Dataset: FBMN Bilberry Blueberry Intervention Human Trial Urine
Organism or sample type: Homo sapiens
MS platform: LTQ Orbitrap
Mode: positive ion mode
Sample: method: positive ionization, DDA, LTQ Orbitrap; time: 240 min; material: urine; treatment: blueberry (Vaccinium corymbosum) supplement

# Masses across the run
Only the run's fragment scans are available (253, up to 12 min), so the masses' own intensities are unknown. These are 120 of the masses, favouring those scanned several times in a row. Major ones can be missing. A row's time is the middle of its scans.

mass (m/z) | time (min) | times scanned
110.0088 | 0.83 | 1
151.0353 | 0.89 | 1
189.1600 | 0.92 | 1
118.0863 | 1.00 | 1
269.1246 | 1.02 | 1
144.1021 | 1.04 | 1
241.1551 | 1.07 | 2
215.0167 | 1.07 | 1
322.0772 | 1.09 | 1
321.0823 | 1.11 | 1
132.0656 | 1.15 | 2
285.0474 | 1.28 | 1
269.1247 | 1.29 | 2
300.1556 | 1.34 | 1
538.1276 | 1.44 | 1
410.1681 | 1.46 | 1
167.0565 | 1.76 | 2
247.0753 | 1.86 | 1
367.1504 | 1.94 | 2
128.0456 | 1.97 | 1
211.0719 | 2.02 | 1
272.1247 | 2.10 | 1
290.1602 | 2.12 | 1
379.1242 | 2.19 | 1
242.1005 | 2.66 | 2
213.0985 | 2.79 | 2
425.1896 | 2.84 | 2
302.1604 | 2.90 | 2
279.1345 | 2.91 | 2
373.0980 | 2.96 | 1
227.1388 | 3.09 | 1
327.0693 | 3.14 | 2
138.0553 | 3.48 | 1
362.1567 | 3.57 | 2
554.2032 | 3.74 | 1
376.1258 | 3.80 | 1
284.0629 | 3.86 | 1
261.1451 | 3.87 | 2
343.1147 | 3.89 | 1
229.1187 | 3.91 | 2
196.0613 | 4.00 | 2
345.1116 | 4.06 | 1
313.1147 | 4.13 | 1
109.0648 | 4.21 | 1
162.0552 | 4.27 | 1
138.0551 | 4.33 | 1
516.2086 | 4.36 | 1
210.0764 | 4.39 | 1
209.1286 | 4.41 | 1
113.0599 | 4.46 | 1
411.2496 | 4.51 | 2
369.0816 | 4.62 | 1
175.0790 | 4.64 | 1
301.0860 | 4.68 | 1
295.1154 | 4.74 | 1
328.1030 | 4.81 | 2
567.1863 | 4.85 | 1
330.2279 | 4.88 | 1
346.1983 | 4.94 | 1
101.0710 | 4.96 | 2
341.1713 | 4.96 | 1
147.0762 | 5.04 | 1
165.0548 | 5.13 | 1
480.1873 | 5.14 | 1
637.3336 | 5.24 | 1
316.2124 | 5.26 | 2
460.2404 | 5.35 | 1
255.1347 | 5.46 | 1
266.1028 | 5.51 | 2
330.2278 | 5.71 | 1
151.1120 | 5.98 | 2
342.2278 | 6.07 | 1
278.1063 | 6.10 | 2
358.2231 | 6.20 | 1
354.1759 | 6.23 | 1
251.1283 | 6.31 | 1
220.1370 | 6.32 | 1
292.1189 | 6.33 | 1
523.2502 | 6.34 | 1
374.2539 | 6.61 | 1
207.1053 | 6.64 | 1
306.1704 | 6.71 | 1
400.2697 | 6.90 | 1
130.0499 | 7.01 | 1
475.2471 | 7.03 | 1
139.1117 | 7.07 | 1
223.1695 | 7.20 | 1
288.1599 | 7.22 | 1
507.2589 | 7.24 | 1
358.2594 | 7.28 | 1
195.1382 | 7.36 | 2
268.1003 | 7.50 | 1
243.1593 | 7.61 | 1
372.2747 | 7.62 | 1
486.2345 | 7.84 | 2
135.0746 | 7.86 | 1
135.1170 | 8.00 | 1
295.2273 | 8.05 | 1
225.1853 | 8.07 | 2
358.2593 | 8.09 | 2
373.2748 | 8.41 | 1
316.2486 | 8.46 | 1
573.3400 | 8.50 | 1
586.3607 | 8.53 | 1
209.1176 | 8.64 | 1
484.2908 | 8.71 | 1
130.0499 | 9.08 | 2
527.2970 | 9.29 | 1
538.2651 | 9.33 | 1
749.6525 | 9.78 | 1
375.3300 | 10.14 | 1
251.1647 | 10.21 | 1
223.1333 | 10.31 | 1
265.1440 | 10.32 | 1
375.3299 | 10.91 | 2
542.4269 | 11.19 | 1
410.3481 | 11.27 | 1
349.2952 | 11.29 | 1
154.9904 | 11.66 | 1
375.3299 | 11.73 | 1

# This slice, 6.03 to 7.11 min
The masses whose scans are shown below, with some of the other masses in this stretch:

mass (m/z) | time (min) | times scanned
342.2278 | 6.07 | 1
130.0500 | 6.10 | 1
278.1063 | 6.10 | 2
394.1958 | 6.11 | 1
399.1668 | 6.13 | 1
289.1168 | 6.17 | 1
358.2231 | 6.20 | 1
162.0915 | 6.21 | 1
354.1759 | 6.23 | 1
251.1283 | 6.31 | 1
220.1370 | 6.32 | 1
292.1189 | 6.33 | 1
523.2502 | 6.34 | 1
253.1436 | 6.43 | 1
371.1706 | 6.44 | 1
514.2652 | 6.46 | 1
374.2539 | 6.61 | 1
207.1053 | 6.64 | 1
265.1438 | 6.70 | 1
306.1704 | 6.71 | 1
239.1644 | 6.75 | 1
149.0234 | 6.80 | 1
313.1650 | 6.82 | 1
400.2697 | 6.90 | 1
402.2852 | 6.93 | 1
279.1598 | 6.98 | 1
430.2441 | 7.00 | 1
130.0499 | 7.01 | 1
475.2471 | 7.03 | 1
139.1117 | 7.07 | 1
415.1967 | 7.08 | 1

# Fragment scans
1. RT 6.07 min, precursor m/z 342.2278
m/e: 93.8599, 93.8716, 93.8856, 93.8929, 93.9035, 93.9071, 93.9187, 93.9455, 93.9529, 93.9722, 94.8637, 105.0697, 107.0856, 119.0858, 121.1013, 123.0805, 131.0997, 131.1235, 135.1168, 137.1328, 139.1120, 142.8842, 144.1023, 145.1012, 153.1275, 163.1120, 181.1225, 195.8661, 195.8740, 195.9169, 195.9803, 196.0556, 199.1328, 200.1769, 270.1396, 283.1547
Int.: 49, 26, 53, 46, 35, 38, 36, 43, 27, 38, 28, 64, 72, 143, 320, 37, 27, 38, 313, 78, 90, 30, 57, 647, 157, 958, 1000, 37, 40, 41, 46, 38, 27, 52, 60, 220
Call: Composition C18H32NO5+; not identified further. Estimated probability 1.00.
Annotated peaks: 181.1225: C11H17O2+; 163.1120: C11H15O+; 153.1275: C10H17O+; 145.1012: C11H13+; 144.1023: C7H14NO2+; 139.1120: C9H15O+; 137.1328: C10H17+; 135.1168: C10H15+; 121.1013: C9H13+; 119.0858: C9H11+; 107.0856: C8H11+; 105.0697: C8H9+

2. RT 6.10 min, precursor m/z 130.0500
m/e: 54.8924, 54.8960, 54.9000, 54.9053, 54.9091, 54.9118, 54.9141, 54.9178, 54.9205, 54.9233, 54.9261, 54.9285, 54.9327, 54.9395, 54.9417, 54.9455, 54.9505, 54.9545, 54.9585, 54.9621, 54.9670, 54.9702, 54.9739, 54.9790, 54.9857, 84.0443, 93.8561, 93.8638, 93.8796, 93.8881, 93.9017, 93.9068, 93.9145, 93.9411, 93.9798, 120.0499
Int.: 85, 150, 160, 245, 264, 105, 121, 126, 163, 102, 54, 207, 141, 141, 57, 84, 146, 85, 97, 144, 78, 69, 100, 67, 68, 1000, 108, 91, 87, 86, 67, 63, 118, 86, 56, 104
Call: Ion C5H8NO3+, likely [M+H]+ of C5H7NO3; structure open. Much of the strong signal is not assigned to this ion.

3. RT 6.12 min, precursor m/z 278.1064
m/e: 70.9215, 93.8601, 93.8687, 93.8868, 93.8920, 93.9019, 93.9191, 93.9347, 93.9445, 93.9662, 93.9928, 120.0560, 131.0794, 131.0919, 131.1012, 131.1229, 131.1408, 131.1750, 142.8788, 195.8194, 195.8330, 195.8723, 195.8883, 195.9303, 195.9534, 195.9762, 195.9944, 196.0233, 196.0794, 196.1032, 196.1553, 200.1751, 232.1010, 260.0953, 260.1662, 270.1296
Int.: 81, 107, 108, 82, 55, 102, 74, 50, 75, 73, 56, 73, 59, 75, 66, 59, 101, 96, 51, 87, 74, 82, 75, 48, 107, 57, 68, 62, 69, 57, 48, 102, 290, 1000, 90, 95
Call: Neutral losses: H2O to 260.0953, CH2O2 to 232.1010. No formula scored well. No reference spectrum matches.

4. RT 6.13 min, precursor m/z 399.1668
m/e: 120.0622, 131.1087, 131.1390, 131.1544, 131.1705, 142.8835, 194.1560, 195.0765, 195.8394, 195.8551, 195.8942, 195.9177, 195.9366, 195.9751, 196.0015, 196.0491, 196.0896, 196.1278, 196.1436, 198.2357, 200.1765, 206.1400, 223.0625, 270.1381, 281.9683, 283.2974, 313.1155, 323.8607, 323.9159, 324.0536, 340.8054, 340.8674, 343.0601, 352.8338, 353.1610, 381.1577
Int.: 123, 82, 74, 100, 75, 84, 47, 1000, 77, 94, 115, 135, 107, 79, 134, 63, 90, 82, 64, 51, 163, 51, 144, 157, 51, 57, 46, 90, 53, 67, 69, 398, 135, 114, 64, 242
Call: Ion formula probably C20H23N4O5+. This scan alone may not settle the call.

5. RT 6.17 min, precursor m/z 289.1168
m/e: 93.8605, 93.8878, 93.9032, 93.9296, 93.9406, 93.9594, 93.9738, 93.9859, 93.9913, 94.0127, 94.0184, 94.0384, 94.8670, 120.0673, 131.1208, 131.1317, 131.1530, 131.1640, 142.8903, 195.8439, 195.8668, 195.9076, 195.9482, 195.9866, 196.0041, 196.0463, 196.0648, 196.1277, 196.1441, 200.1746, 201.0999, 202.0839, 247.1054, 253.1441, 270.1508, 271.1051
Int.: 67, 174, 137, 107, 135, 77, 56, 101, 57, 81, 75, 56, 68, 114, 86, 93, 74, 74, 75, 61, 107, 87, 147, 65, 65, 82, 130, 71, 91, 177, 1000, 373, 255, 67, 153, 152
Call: Ion formula probably C13H18N2NaO4+. This scan alone may not settle the call. Estimated probability 0.76.
Annotated peaks: 271.1051: C13H16N2NaO3+ (H2O lost); 247.1054: C11H16N2NaO3+ (C2H2O lost); 202.0839: C10H13NNaO2+ (C3H5NO2 lost); 201.0999: C10H14N2NaO+ (C3H4O3 lost); 120.0673: C7H8N2+•; 94.0127: CH4NO4+; 93.9913: C4NO2+

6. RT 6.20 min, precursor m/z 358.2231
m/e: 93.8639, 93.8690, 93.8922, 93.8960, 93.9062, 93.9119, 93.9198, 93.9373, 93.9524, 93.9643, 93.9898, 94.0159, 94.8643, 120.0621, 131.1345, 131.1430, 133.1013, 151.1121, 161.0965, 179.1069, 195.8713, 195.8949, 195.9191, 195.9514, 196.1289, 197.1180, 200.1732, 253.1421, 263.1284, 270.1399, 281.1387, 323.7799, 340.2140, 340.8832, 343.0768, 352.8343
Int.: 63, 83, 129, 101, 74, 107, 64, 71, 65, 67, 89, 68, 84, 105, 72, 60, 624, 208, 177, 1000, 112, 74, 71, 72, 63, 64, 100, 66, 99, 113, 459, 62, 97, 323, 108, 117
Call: Ion formula probably C18H32NO6+. This scan alone may not settle the call. Estimated probability 0.77.
Annotated peaks: 281.1387: C15H21O5+; 253.1421: C14H21O4+; 179.1069: C11H15O2+; 161.0965: C11H13O+; 151.1121: C10H15O+; 133.1013: C10H13+; 131.1430: C8H19O+

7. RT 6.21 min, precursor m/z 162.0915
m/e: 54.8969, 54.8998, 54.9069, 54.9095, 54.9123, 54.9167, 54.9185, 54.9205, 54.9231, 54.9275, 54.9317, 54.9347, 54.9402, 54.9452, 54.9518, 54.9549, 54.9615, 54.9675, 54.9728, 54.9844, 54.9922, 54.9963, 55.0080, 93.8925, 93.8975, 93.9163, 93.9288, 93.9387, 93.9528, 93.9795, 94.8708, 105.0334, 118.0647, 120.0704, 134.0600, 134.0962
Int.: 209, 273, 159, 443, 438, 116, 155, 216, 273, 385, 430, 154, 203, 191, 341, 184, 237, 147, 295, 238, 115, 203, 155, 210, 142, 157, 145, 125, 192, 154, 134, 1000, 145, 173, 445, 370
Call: Ion formula probably C10H12NO+. This scan alone may not settle the call. Much of the strong signal is not assigned to this ion.

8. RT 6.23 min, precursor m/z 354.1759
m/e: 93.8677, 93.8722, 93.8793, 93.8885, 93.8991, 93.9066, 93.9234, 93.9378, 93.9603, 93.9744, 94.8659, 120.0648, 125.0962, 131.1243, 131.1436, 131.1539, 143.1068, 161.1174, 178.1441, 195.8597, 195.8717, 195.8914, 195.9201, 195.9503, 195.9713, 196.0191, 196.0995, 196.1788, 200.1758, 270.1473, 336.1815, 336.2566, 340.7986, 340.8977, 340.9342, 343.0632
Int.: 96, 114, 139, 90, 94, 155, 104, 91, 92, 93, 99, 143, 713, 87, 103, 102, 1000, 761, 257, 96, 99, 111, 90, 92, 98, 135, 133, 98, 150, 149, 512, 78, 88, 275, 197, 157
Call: Ion formula probably C14H28NO9+. Estimated probability 0.62.
Annotated peaks: 178.1441: C8H20NO3+; 161.1174: C8H17O3+; 143.1068: C8H15O2+; 131.1436: C8H19O+; 125.0962: C8H13O+

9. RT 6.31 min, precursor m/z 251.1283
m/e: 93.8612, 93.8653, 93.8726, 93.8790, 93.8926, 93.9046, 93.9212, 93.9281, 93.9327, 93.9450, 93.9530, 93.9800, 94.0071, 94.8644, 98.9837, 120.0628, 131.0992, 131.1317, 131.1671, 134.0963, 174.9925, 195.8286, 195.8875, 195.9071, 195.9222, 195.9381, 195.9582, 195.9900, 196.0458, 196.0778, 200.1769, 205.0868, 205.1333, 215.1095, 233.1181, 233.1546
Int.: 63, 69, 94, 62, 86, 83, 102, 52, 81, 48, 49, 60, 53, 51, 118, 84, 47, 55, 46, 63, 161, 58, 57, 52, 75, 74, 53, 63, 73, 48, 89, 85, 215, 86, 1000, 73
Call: Ion formula probably C14H19O4+. This ion alone may not settle the call.

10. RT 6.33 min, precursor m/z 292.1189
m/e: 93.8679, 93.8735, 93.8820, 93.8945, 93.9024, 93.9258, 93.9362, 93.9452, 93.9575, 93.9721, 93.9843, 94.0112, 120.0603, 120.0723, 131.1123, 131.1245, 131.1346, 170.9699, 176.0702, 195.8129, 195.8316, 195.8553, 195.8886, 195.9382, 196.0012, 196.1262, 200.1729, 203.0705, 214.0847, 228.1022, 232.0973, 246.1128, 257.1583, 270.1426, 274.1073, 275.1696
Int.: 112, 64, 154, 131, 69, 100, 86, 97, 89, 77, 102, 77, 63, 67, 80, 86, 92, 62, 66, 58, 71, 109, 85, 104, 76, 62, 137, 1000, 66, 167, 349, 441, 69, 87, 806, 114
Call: Neutral losses: H2O to 274.1073, CH2O2 to 246.1128, C2H4O2 to 232.0973, CH2O2 + H2O to 228.1022. No formula scored well. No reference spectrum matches.

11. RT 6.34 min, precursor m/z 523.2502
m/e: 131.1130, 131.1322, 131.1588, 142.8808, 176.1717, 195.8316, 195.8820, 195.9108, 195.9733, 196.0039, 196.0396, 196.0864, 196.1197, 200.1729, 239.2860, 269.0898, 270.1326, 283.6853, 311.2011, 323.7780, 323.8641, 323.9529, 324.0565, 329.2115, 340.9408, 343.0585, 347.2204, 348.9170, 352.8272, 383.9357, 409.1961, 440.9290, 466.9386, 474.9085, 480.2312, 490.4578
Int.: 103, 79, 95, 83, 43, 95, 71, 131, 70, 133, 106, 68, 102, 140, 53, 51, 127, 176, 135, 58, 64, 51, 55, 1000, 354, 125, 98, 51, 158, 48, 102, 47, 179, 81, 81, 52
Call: Ion formula probably C25H40NaO10+. Much of the strong signal is not assigned to this ion.

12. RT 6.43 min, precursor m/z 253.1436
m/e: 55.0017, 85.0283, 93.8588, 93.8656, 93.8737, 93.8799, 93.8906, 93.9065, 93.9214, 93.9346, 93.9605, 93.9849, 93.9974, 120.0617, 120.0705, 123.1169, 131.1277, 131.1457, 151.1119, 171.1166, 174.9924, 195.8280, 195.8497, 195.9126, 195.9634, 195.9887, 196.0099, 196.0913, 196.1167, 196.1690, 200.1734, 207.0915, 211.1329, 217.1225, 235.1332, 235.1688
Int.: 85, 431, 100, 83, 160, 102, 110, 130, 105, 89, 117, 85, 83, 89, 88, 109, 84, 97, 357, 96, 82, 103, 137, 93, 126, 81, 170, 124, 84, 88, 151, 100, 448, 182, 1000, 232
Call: Ion C14H21O4+, likely [M+H]+ of C14H20O4; structure open. Estimated probability 0.77.
Annotated peaks: 235.1332: C14H19O3+ (H2O lost); 217.1225: C14H17O2+ (2 H2O lost); 211.1329: C12H19O3+ (C2H2O lost); 171.1166: C13H15+; 151.1119: C10H15O+; 123.1169: C9H15+; 85.0283: C4H5O2+

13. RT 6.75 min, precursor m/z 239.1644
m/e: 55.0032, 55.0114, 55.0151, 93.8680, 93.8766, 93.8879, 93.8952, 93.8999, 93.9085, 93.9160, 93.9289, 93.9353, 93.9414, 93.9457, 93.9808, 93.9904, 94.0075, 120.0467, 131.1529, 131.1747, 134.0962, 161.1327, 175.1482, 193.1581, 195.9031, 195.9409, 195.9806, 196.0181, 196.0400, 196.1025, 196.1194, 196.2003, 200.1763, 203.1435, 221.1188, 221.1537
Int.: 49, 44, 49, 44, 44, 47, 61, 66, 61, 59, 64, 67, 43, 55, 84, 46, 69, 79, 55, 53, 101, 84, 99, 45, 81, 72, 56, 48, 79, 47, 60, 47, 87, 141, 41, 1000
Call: Composition C14H23O3+; not identified further. Estimated probability 0.95.
Annotated peaks: 221.1537: C14H21O2+ (H2O lost); 203.1435: C14H19O+ (2 H2O lost); 193.1581: C13H21O+ (CH2O2 lost); 175.1482: C13H19+ (CH2O2 + H2O lost); 161.1327: C12H17+ (C2H6O3 lost)

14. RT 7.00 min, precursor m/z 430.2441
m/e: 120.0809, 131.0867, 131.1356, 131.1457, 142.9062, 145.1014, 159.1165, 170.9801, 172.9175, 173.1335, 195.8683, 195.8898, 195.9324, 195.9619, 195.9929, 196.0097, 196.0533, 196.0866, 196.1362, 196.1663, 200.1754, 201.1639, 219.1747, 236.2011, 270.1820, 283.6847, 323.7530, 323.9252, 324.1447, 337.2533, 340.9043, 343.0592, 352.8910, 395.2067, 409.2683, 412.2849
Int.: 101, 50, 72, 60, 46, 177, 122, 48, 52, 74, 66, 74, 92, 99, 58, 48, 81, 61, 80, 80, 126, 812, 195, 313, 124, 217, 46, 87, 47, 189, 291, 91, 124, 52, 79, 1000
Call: No formula scored well. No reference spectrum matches.

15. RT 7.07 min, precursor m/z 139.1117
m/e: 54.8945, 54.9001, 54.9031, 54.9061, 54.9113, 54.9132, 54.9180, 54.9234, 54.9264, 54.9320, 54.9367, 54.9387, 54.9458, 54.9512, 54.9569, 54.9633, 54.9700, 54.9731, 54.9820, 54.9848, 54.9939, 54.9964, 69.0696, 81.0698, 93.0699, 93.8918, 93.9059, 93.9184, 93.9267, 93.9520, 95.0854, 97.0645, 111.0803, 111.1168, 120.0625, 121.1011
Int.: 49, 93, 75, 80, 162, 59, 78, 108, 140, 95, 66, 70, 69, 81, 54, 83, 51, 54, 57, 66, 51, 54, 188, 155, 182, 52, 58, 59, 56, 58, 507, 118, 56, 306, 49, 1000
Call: Composition C9H15O+; not identified further. Estimated probability 1.00.
Ranked candidates: Isophorone, CC1=CC(=O)CC(C)(C)C1 as [M+H]+ (0.07); -Nonanolactone, CCCCCC1CCC(=O)O1 as [M+H-H2O]+ (0.03); none of these (0.90)
Annotated peaks: 121.1011: C9H13+ (H2O lost); 111.1168: C8H15+ (CO lost); 111.0803: C7H11O+ (C2H4 lost); 97.0645: C6H9O+ (C3H6 lost); 95.0854: C7H11+ (C2H4O lost); 93.0699: C7H9+ (C2H6O lost); 81.0698: C6H9+ (C3H6O lost); 69.0696: C5H9+ (C4H6O lost)

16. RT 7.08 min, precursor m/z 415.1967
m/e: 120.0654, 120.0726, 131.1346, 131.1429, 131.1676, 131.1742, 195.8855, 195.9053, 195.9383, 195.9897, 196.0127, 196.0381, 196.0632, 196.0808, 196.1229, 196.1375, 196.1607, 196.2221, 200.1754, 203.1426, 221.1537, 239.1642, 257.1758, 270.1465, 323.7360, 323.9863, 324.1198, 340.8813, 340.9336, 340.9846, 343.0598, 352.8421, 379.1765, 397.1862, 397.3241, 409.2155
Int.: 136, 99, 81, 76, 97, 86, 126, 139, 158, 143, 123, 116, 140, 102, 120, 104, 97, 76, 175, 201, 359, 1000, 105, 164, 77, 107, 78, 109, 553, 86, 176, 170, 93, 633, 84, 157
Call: Neutral losses: H2O to 397.1862, C6H8O6 to 239.1642. No formula scored well. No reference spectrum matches.

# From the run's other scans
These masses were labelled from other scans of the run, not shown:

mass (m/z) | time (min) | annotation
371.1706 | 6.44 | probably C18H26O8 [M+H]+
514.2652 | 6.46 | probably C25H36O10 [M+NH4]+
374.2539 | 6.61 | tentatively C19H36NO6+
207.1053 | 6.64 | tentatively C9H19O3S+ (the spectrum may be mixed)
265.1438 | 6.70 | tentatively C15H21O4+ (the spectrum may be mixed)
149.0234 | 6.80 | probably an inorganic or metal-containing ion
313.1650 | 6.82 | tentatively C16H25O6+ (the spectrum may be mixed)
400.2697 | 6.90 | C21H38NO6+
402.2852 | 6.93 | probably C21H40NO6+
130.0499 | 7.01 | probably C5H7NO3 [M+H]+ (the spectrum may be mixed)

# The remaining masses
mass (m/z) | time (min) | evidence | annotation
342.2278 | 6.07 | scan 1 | C18H32NO5+
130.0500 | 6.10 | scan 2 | probably C5H7NO3 [M+H]+ (the spectrum may be mixed)
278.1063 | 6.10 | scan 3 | unknown
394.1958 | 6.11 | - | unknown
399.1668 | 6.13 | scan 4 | tentatively C20H23N4O5+
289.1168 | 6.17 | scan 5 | tentatively C13H18N2NaO4+
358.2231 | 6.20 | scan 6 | tentatively C18H32NO6+
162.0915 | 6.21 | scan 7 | tentatively C10H12NO+ (the spectrum may be mixed)
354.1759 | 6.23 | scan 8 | tentatively C14H28NO9+
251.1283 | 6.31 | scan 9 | tentatively C14H19O4+
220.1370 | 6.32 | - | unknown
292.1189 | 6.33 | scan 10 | unknown
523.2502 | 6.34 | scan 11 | tentatively C25H40NaO10+ (the spectrum may be mixed)
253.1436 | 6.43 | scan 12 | probably C14H20O4 [M+H]+
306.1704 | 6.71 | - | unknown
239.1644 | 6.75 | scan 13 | C14H23O3+
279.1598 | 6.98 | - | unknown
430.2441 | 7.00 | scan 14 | unknown
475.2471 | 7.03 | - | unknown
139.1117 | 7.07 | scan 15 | C9H15O+
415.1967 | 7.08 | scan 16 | unknown